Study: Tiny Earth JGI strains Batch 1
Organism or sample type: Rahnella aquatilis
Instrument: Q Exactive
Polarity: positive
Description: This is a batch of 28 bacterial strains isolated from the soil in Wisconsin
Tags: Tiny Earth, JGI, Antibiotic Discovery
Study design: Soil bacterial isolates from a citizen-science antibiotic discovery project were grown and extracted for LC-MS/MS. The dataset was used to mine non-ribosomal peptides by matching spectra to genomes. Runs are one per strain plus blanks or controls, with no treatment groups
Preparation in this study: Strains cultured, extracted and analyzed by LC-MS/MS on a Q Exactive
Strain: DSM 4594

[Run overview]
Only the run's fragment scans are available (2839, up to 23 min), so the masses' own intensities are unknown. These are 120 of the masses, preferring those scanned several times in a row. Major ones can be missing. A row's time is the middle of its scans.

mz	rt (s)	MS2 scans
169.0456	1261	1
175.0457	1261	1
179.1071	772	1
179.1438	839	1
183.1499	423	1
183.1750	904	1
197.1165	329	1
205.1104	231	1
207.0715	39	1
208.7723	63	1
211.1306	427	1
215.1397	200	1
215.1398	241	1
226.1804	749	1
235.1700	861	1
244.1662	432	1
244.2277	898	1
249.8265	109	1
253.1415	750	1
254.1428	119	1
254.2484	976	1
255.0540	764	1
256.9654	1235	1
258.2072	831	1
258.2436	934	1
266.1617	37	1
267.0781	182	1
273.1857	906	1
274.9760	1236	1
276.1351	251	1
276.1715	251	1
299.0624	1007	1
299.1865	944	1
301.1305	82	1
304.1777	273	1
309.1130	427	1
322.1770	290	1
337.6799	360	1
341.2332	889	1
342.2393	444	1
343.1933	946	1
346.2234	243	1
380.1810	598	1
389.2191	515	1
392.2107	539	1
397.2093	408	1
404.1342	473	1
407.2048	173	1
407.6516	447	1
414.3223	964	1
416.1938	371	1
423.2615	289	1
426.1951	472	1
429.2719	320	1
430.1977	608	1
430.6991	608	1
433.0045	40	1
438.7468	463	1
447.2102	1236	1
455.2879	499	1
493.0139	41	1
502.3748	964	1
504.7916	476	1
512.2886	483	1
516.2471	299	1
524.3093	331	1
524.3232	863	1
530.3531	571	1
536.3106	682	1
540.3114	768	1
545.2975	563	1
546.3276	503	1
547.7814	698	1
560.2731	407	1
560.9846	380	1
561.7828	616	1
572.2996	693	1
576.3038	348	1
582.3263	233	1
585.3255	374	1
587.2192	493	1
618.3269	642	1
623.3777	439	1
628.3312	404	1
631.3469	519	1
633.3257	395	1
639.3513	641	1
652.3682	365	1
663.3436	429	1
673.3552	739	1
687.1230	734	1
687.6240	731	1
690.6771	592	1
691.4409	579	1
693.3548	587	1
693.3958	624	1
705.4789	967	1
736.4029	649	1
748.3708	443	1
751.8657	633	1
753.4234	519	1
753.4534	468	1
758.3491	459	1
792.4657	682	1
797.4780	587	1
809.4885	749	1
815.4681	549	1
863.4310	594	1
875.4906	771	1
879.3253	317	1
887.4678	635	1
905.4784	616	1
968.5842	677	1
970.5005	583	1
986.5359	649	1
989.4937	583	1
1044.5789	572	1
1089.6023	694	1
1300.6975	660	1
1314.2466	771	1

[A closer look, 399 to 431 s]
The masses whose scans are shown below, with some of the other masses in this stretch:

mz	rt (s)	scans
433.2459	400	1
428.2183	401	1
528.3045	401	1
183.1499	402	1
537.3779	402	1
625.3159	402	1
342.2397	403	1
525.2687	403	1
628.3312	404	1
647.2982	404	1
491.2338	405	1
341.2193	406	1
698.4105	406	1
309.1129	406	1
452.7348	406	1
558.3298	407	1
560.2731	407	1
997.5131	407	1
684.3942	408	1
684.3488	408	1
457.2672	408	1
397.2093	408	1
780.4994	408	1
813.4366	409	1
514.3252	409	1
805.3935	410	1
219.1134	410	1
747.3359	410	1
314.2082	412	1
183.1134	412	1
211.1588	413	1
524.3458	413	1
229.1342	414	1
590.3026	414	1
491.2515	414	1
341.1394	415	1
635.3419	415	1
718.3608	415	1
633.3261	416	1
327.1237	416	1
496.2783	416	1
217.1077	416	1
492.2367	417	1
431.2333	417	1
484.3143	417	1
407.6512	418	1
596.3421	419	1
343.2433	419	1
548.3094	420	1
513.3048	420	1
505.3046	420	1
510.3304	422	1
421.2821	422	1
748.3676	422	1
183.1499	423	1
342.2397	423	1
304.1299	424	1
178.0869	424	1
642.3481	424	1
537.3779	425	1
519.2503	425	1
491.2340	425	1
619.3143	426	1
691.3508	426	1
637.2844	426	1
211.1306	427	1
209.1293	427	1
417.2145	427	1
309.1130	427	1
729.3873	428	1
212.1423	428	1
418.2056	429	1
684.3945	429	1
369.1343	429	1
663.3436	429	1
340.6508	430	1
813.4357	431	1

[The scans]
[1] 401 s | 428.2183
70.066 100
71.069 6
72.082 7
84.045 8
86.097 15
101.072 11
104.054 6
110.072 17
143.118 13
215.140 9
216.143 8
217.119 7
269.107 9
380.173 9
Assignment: Fragments with one fitting formula: 143.118 C7H15N2O+, 110.072 C5H8N3+, 101.072 C4H9N2O+, 86.097 C5H12N+, 84.045 C4H6NO+. No confident formula. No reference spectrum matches.

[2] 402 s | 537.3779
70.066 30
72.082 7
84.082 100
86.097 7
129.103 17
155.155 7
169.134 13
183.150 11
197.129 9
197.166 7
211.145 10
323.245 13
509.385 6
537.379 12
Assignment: Likely formula C27H48N6O5 ([M+H]+, ion C27H49N6O5+). Estimated probability 0.99. Likely class: Carboxylic acids and derivatives.

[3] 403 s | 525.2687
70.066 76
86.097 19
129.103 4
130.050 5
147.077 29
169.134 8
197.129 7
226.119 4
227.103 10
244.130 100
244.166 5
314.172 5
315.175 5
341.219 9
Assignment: Fragment formulas: 244.130 C10H18N3O4+, 227.103 C10H15N2O4+, 169.134 C9H17N2O+, 147.077 C5H11N2O3+, 86.097 C5H12N+, 70.066 C4H8N+. Likely formula C23H36N6O8 ([M+H]+, ion C23H37N6O8+). Estimated probability 0.91. Likely class: Polypeptides.
Ranked candidates for C23H36N6O8 [M+H]+: 0.09 CC(C)CC(NC(=O)CNC(=O)C1CCC(=O)N1)C(=O)N1CCCC1C(=O)NC(CCC(N)=O)C(=O)O (in silico); 0.04 CCC(C)C(NC(=O)CNC(=O)C1CCC(=O)N1)C(=O)N1CCCC1C(=O)NC(CCC(N)=O)C(=O)O (in silico); 0.87 not listed

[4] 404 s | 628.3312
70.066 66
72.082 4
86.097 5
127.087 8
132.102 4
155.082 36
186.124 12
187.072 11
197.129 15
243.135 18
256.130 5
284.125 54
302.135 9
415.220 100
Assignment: Fragment formulas: 415.220 C18H31N4O7+, 284.125 C12H18N3O5+, 243.135 C11H19N2O4+, 197.129 C10H17N2O2+, 155.082 C7H11N2O2+, 70.066 C4H8N+. Likely formula C27H45N7O10 ([M+H]+, ion C27H46N7O10+). Estimated probability 0.92. Likely class: Carboxylic acids and derivatives.

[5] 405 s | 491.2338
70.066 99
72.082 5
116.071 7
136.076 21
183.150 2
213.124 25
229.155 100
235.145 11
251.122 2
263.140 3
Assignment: Fragments: 229.155 C11H21N2O3+, 70.066 C4H8N+. Composition C24H35N4O5S+; not identified further. Estimated probability 0.97. Likely class: Polypeptides.

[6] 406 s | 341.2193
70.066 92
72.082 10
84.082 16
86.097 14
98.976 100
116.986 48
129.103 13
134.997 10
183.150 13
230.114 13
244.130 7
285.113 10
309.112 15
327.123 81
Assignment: Assigned product ions: 84.082 C5H10N+, 70.066 C4H8N+. Likely formula C16H28N4O4 ([M+H]+, ion C16H29N4O4+). Some main peaks are unassigned, so the spectrum may be mixed.

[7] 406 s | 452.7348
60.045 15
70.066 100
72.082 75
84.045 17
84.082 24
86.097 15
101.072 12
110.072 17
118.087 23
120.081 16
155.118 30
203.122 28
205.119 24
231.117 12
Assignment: Fragments with one fitting formula: 155.118 C8H15N2O+, 120.081 C8H10N+, 118.087 C5H12NO2+, 110.072 C5H8N3+, 84.045 C4H6NO+. No confident formula. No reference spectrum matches.

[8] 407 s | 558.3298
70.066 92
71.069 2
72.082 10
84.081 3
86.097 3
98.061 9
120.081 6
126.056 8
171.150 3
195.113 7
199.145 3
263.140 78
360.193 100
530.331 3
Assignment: Assigned product ions: 360.193 C19H26N3O4+, 70.066 C4H8N+. Likely formula C29H43N5O6 ([M+H]+, ion C29H44N5O6+). Estimated probability 0.97.
Ranked candidates for C29H43N5O6 [M+H]+: 0.59 CC(C)C(N)C(=O)NC(C(=O)N1CCCC1C(=O)N1CCCC1C(=O)NC(Cc1ccccc1)C(=O)O)C(C)C; 0.41 not listed

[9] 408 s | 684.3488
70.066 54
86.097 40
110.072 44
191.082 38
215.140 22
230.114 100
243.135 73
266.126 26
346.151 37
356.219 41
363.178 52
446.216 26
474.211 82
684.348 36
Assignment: Fragments with one fitting formula: 110.072 C5H8N3+. No confident formula. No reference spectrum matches.

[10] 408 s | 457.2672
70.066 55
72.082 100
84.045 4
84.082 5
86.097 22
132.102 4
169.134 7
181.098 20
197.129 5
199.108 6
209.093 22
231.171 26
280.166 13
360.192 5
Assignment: Fragment formulas: 72.082 C4H10N+, 70.066 C4H8N+. Likely formula C21H36N4O7 ([M+H]+, ion C21H37N4O7+). Estimated probability 0.99. Likely class: Polypeptides.
Ranked candidates for C21H36N4O7 [M+H]+: 0.13 CC(C)CC(NC(=O)C(NC(=O)C1CCCN1C(=O)C(N)CCC(=O)O)C(C)C)C(=O)O (in silico); 0.06 CCC(C)C(NC(=O)C(NC(=O)C1CCCN1C(=O)C(N)CCC(=O)O)C(C)C)C(=O)O (in silico); 0.81 not listed

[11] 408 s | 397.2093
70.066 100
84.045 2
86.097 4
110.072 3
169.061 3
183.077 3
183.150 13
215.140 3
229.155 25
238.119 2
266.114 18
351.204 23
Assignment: Likely formula C18H28N4O6 ([M+H]+, ion C18H29N4O6+). Estimated probability 0.91. Likely class: Polypeptides.
Ranked candidates for C18H28N4O6 [M+H]+: 0.11 CCC(C)C(NC(=O)C1CCCN1C(=O)CNC(=O)C1CCC(=O)N1)C(=O)O (in silico); 0.03 CC(C)CC(NC(=O)C1CCCN1C(=O)CNC(=O)C1CCC(=O)N1)C(=O)O (in silico); 0.86 not listed

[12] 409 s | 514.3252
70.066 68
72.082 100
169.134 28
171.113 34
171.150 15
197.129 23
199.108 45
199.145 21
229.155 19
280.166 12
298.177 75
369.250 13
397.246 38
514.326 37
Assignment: Fragment formulas: 298.177 C14H24N3O4+, 72.082 C4H10N+. Likely formula C24H43N5O7 ([M+H]+, ion C24H44N5O7+). Estimated probability 0.96. Likely class: Polypeptides.
Ranked candidates for C24H43N5O7 [M+H]+: 0.22 CC(C)C(NC(=O)C(NC(=O)C(NC(=O)C1CCCN1C(=O)C(N)C(C)O)C(C)C)C(C)C)C(=O)O (in silico); 0.78 not listed

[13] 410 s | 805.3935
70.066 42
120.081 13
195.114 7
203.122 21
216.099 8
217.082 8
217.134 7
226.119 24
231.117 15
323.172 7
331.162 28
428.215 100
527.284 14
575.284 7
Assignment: Peaks explained: 226.119 C10H16N3O3+, 203.122 C9H19N2OS+, 120.081 C8H10N+, 70.066 C4H8N+. Likely formula C37H56N8O10S ([M+H]+, ion C37H57N8O10S+). Estimated probability 0.90. Likely class: Polypeptides.
Ranked candidates for C37H56N8O10S [M+H]+: 0.19 CSCCC(NC(=O)C(N)C(C)C)C(=O)NC(Cc1ccccc1)C(=O)N1CCCC1C(=O)N1CCCC1C(=O)NC(CCC(N)=O)C(=O)NC(CO)C(=O)O (in silico); 0.81 not listed

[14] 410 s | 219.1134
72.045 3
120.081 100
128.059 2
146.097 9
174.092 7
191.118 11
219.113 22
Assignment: Peaks explained: 191.118 C11H15N2O+, 120.081 C8H10N+. Composition C12H15N2O2+; not identified further. Estimated probability 1.00. Likely class: Carboxylic acids and derivatives.
Ranked candidates for C12H14N2O2 [M+H]+: 0.46 Cyclo(L-Phe-Ala), CC1NC(=O)C(Cc2ccccc2)NC1=O; 0.54 not listed

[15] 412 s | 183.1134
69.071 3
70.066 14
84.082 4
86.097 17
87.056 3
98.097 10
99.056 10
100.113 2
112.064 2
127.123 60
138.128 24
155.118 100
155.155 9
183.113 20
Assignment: Peaks explained: 155.118 C8H15N2O+, 127.123 C7H15N2+, 99.056 C4H7N2O+, 98.097 C6H12N+, 86.097 C5H12N+, 70.066 C4H8N+. Composition C9H15N2O2+; not identified further. Estimated probability 0.97.
Ranked candidates for C9H14N2O2 [M+H]+: 0.22 Cyclo(dehydroala-Leu), C=C1NC(=O)C(CC(C)C)NC1=O; 0.04 Cyclo-(dehydroAla-Ile), C=C1NC(=O)C(C(C)CC)NC1=O; 0.74 not listed

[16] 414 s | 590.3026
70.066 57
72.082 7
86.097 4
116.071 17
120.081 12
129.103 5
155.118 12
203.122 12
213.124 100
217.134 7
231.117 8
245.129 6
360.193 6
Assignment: Peaks explained: 213.124 C10H17N2O3+, 70.066 C4H8N+. Likely formula C29H43N5O6S ([M+H]+, ion C29H44N5O6S+). Estimated probability 0.99. Likely class: Polypeptides.
Ranked candidates for C29H43N5O6S [M+H]+: 0.15 CSCCC(NC(=O)C(N)C(C)C)C(=O)NC(Cc1ccccc1)C(=O)N1CCCC1C(=O)N1CCCC1C(=O)O (in silico); 0.85 not listed

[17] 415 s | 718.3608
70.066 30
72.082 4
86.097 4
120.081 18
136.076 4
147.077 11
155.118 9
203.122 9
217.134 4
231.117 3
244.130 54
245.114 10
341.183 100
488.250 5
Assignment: Peaks explained: 341.183 C15H25N4O5+, 244.130 C10H18N3O4+. [M+H]+ of C34H51N7O8S; a weak lead is CSCCC(NC(=O)C(N)C(C)C)C(=O)NC(Cc1ccccc1)C(=O)N1CCCC1C(=O)N1CCCC1C(=O)NC(CCC(N)=O)C(=O)O or something close to it. Estimated probability 0.52.
Ranked candidates for C34H51N7O8S [M+H]+: 0.34 CSCCC(NC(=O)C(N)C(C)C)C(=O)NC(Cc1ccccc1)C(=O)N1CCCC1C(=O)N1CCCC1C(=O)NC(CCC(N)=O)C(=O)O; 0.66 not listed

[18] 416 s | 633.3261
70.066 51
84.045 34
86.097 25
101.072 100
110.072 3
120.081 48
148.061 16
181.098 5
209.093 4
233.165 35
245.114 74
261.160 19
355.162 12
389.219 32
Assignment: Fragment formulas: 245.114 C10H17N2O5+, 101.072 C4H9N2O+. Likely formula C30H44N6O9 ([M+H]+, ion C30H45N6O9+). Estimated probability 0.99. Likely class: Polypeptides.
Ranked candidates for C30H44N6O9 [M+H]+: 0.19 CC(C)CC(NC(=O)C(N)Cc1ccccc1)C(=O)NC(CCC(N)=O)C(=O)N1CCCC1C(=O)NC(CCC(=O)O)C(=O)O (in silico); 0.81 not listed

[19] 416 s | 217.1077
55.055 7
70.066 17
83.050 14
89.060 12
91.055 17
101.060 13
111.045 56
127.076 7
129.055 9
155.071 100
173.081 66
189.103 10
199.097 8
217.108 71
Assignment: The ion is best explained as C10H17O5+.

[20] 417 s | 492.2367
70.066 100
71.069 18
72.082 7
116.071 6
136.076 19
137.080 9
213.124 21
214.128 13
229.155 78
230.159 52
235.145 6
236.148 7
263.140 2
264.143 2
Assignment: Tentative composition C24H35N4O5S+. What was isolated is the M+1 isotope of that ion. Estimated probability 0.89.

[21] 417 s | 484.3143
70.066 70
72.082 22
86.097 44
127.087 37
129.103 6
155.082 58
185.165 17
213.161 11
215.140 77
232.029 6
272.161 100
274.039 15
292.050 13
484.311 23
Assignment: Assigned ions: 272.161 C12H22N3O4+, 215.140 C10H19N2O3+, 155.082 C7H11N2O2+, 70.066 C4H8N+. Likely formula C23H41N5O6 ([M+H]+, ion C23H42N5O6+). Estimated probability 0.98. Likely class: Polypeptides.
Ranked candidates for C23H41N5O6 [M+H]+: 0.47 CC(C)CC(NC(=O)C(N)C(C)C)C(=O)NCC(=O)N1CCCC1C(=O)NC(C(=O)O)C(C)C; 0.04 CCC(C)C(NC(=O)C(N)C(C)C)C(=O)NCC(=O)N1CCCC1C(=O)NC(C(=O)O)C(C)C (in silico); 0.04 CCC(C)C(N)C(=O)NC(C(=O)NCC(=O)N1CCCC1C(=O)NC(C(=O)O)C(C)C)C(C)C (in silico); 0.45 not listed

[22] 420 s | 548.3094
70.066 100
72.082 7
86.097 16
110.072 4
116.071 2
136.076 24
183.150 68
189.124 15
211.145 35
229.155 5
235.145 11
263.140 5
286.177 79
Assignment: Fragment formulas: 286.177 C13H24N3O4+, 211.145 C11H19N2O2+, 183.150 C10H19N2O+, 136.076 C8H10NO+, 86.097 C5H12N+, 70.066 C4H8N+. Composition C27H42N5O7+; not identified further. Estimated probability 1.00.

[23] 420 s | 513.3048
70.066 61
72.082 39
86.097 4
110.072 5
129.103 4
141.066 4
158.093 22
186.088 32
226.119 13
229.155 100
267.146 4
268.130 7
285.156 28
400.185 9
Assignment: Fragments: 229.155 C11H21N2O3+, 186.088 C7H12N3O3+, 72.082 C4H10N+, 70.066 C4H8N+. Likely formula C23H40N6O7 ([M+H]+, ion C23H41N6O7+). Estimated probability 0.92.
Ranked candidates for C23H40N6O7 [M+H]+: 0.10 CCC(C)C(NC(=O)C1CCCN1C(=O)C(NC(=O)C(C)NC(=O)C(N)CC(N)=O)C(C)C)C(=O)O (in silico); 0.04 CC(C)CC(NC(=O)C1CCCN1C(=O)C(NC(=O)C(C)NC(=O)C(N)CC(N)=O)C(C)C)C(=O)O (in silico); 0.86 not listed

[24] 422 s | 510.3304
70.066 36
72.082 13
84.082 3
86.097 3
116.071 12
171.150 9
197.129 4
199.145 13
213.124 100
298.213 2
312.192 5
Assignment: Peaks explained: 213.124 C10H17N2O3+, 70.066 C4H8N+. [M+H]+ of C25H43N5O6; a weak lead is CC(C)C(N)C(=O)NC(C(=O)NC(C(=O)N1CCCC1C(=O)N1CCCC1C(=O)O)C(C)C)C(C)C or something close to it. Estimated probability 0.66. Likely class: Polypeptides.

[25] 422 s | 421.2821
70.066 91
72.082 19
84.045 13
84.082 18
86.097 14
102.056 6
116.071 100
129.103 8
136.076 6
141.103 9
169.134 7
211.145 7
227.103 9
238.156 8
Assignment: Composition C22H37N4O4+; not identified further. This ion alone may not settle the call. Estimated probability 0.95.

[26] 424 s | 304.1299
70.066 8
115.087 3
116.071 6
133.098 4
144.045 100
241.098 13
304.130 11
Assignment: Assigned product ions: 241.098 C14H13N2O2+, 144.045 C9H6NO+, 70.066 C4H8N+. Likely formula C15H17N3O4 ([M+H]+, ion C15H18N3O4+). Estimated probability 1.00. Likely class: Carboxylic acids and derivatives.
Ranked candidates for C15H17N3O4 [M+H]+: 0.21 NC(CCCNC(=O)C(=O)c1c[nH]c2ccccc12)C(=O)O (in silico); 0.79 not listed

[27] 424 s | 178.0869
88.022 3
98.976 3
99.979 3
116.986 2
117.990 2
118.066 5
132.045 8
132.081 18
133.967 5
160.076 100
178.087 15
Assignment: Losses from the precursor: H2O to 160.076, CH2O2 to 132.081. Tentative composition C10H12NO2+. The call may need more than this one scan. Estimated probability 0.84.
Ranked candidates for C10H11NO2 [M+H]+: 0.07 3-(2-hydroxyethyl)-1,3-dihydroindol-2-one, O=C1Nc2ccccc2C1CCO; 0.05 3-hydroxy-1,3,4,5-tetrahydro-1-benzazepin-2-one, O=C1Nc2ccccc2CCC1O; 0.03 3a-Hydroxyfuroindoline, OC12CCOC1Nc1ccccc12; 0.85 not listed

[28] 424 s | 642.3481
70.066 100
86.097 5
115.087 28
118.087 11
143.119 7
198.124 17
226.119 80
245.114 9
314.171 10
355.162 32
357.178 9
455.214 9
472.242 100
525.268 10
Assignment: Assigned product ions: 472.242 C20H34N5O8+, 226.119 C10H16N3O3+, 70.066 C4H8N+. Likely formula C28H47N7O10 ([M+H]+, ion C28H48N7O10+). Estimated probability 0.96.

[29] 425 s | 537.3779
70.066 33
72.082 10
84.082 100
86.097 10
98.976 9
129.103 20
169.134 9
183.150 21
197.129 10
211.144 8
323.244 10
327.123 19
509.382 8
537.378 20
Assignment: Peaks explained: 183.150 C10H19N2O+, 84.082 C5H10N+, 70.066 C4H8N+. Likely formula C27H48N6O5 ([M+H]+, ion C27H49N6O5+). Estimated probability 0.98. Likely class: Carboxylic acids and derivatives.

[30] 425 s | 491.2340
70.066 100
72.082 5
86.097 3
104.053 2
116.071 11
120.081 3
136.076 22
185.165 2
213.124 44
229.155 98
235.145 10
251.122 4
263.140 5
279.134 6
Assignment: Likely formula C24H34N4O5S ([M+H]+, ion C24H35N4O5S+). Estimated probability 0.97. Likely class: Polypeptides.
Ranked candidates for C24H34N4O5S [M+H]+: 0.19 CSCCC(N)C(=O)NC(Cc1ccccc1)C(=O)N1CCCC1C(=O)N1CCCC1C(=O)O (in silico); 0.81 not listed

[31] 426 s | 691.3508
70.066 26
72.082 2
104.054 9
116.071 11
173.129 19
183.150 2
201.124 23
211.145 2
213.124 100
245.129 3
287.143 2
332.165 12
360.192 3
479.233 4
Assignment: Likely formula C33H50N6O8S ([M+H]+, ion C33H51N6O8S+). Estimated probability 0.97.
Ranked candidates for C33H50N6O8S [M+H]+: 0.21 CSCCC(NC(=O)C(NC(=O)C(N)C(C)O)C(C)C)C(=O)NC(Cc1ccccc1)C(=O)N1CCCC1C(=O)N1CCCC1C(=O)O (in silico); 0.79 not listed

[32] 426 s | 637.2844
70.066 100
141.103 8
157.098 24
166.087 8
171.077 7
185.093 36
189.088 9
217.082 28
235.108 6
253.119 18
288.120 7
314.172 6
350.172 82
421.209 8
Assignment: Assigned ions: 350.172 C17H24N3O5+, 217.082 C8H13N2O5+, 185.093 C8H13N2O3+, 70.066 C4H8N+. Likely formula C28H40N6O11 ([M+H]+, ion C28H41N6O11+). Estimated probability 0.99.
Ranked candidates for C28H40N6O11 [M+H]+: 0.15 CC(NC(=O)C(CC(=O)O)NC(=O)C(N)C(C)O)C(=O)N1CCCC1C(=O)NC(CO)C(=O)NC(Cc1ccccc1)C(=O)O (in silico); 0.85 not listed

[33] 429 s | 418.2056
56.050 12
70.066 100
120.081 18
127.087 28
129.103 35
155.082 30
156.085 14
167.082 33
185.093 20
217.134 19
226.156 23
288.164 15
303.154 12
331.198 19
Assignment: Fragments with one fitting formula: 167.082 C8H11N2O2+, 155.082 C7H11N2O2+, 129.103 C6H13N2O+, 127.087 C6H11N2O+, 120.081 C8H10N+. No confident formula. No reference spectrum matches.

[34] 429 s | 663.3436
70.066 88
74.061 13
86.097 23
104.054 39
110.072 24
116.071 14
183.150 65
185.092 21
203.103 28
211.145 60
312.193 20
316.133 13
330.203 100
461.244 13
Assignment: Fragments with one fitting formula: 116.071 C5H10NO2+, 110.072 C5H8N3+, 86.097 C5H12N+. No confident formula. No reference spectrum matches.

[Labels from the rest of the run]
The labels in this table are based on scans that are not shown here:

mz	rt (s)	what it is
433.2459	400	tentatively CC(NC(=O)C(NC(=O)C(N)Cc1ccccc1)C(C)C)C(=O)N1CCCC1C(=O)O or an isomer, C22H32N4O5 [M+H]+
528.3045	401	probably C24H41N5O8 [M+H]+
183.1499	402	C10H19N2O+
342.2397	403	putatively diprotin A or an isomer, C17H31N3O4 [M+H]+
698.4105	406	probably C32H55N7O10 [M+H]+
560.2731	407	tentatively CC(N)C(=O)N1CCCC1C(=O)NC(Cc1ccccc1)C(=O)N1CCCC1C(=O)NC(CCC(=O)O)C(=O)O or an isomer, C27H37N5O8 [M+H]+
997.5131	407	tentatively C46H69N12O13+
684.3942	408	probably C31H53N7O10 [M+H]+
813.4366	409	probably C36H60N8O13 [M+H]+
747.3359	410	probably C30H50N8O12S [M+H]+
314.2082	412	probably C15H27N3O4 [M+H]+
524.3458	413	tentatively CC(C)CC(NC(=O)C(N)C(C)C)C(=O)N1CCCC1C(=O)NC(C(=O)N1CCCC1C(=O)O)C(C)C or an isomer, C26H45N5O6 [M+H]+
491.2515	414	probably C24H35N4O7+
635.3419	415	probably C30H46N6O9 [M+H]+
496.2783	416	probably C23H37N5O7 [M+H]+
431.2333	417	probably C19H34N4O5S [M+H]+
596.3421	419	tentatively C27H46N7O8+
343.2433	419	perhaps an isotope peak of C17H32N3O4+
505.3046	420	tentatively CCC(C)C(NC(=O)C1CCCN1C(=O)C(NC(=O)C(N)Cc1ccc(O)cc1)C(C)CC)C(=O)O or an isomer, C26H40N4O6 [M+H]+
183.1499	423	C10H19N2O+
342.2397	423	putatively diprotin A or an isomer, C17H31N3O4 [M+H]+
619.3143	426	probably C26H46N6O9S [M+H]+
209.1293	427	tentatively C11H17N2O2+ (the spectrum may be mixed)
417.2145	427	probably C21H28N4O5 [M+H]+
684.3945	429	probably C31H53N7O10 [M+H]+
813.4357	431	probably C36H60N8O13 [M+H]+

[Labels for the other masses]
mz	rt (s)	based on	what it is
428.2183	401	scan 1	not assigned
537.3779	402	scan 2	probably C27H48N6O5 [M+H]+
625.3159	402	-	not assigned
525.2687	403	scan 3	probably C23H36N6O8 [M+H]+
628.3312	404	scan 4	probably C27H45N7O10 [M+H]+
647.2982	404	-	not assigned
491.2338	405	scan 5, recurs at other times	C24H35N4O5S+ (perhaps background, or a peak's tail)
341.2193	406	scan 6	probably C16H28N4O4 [M+H]+ (the spectrum may be mixed)
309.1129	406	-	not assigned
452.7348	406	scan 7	not assigned
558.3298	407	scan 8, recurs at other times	probably C29H43N5O6 [M+H]+ (perhaps background, or a peak's tail)
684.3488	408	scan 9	not assigned
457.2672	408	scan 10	probably C21H36N4O7 [M+H]+
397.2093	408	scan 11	probably C18H28N4O6 [M+H]+
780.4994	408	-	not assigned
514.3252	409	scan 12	probably C24H43N5O7 [M+H]+
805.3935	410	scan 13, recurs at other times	probably C37H56N8O10S [M+H]+ (perhaps background, or a peak's tail)
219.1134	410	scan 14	C12H15N2O2+
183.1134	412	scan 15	C9H15N2O2+
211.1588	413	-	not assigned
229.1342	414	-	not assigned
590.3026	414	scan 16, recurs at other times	probably C29H43N5O6S [M+H]+ (perhaps background, or a peak's tail)
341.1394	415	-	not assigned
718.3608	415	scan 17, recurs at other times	tentatively CSCCC(NC(=O)C(N)C(C)C)C(=O)NC(Cc1ccccc1)C(=O)N1CCCC1C(=O)N1CCCC1C(=O)NC(CCC(N)=O)C(=O)O or an isomer, C34H51N7O8S [M+H]+ (perhaps background, or a peak's tail)
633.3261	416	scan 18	probably C30H44N6O9 [M+H]+
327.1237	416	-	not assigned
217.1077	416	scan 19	C10H17O5+
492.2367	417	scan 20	perhaps an isotope peak of C24H35N4O5S+
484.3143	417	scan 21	probably C23H41N5O6 [M+H]+
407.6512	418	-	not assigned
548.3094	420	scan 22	C27H42N5O7+
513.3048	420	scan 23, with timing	probably [M+NH4]+ of the molecule that gives 496.2783 (C23H37N5O7)
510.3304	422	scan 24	tentatively CC(C)C(N)C(=O)NC(C(=O)NC(C(=O)N1CCCC1C(=O)N1CCCC1C(=O)O)C(C)C)C(C)C or an isomer, C25H43N5O6 [M+H]+
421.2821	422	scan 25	probably C22H37N4O4+
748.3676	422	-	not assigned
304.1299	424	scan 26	probably C15H17N3O4 [M+H]+
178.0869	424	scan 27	tentatively C10H12NO2+
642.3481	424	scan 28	probably C28H47N7O10 [M+H]+
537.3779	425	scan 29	probably C27H48N6O5 [M+H]+
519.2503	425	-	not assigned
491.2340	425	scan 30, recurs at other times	probably C24H34N4O5S [M+H]+ (perhaps background, or a peak's tail)
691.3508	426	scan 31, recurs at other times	probably C33H50N6O8S [M+H]+ (perhaps background, or a peak's tail)
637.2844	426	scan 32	probably C28H40N6O11 [M+H]+
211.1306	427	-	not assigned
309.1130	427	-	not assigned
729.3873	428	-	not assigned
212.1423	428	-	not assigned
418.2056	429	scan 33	not assigned
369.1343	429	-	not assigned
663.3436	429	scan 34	not assigned
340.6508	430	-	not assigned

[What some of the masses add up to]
- At 416 s, 2 masses probably come from one molecule, C23H37N5O7: 496.2783 [M+H]+ and 513.3048 [M+NH4]+.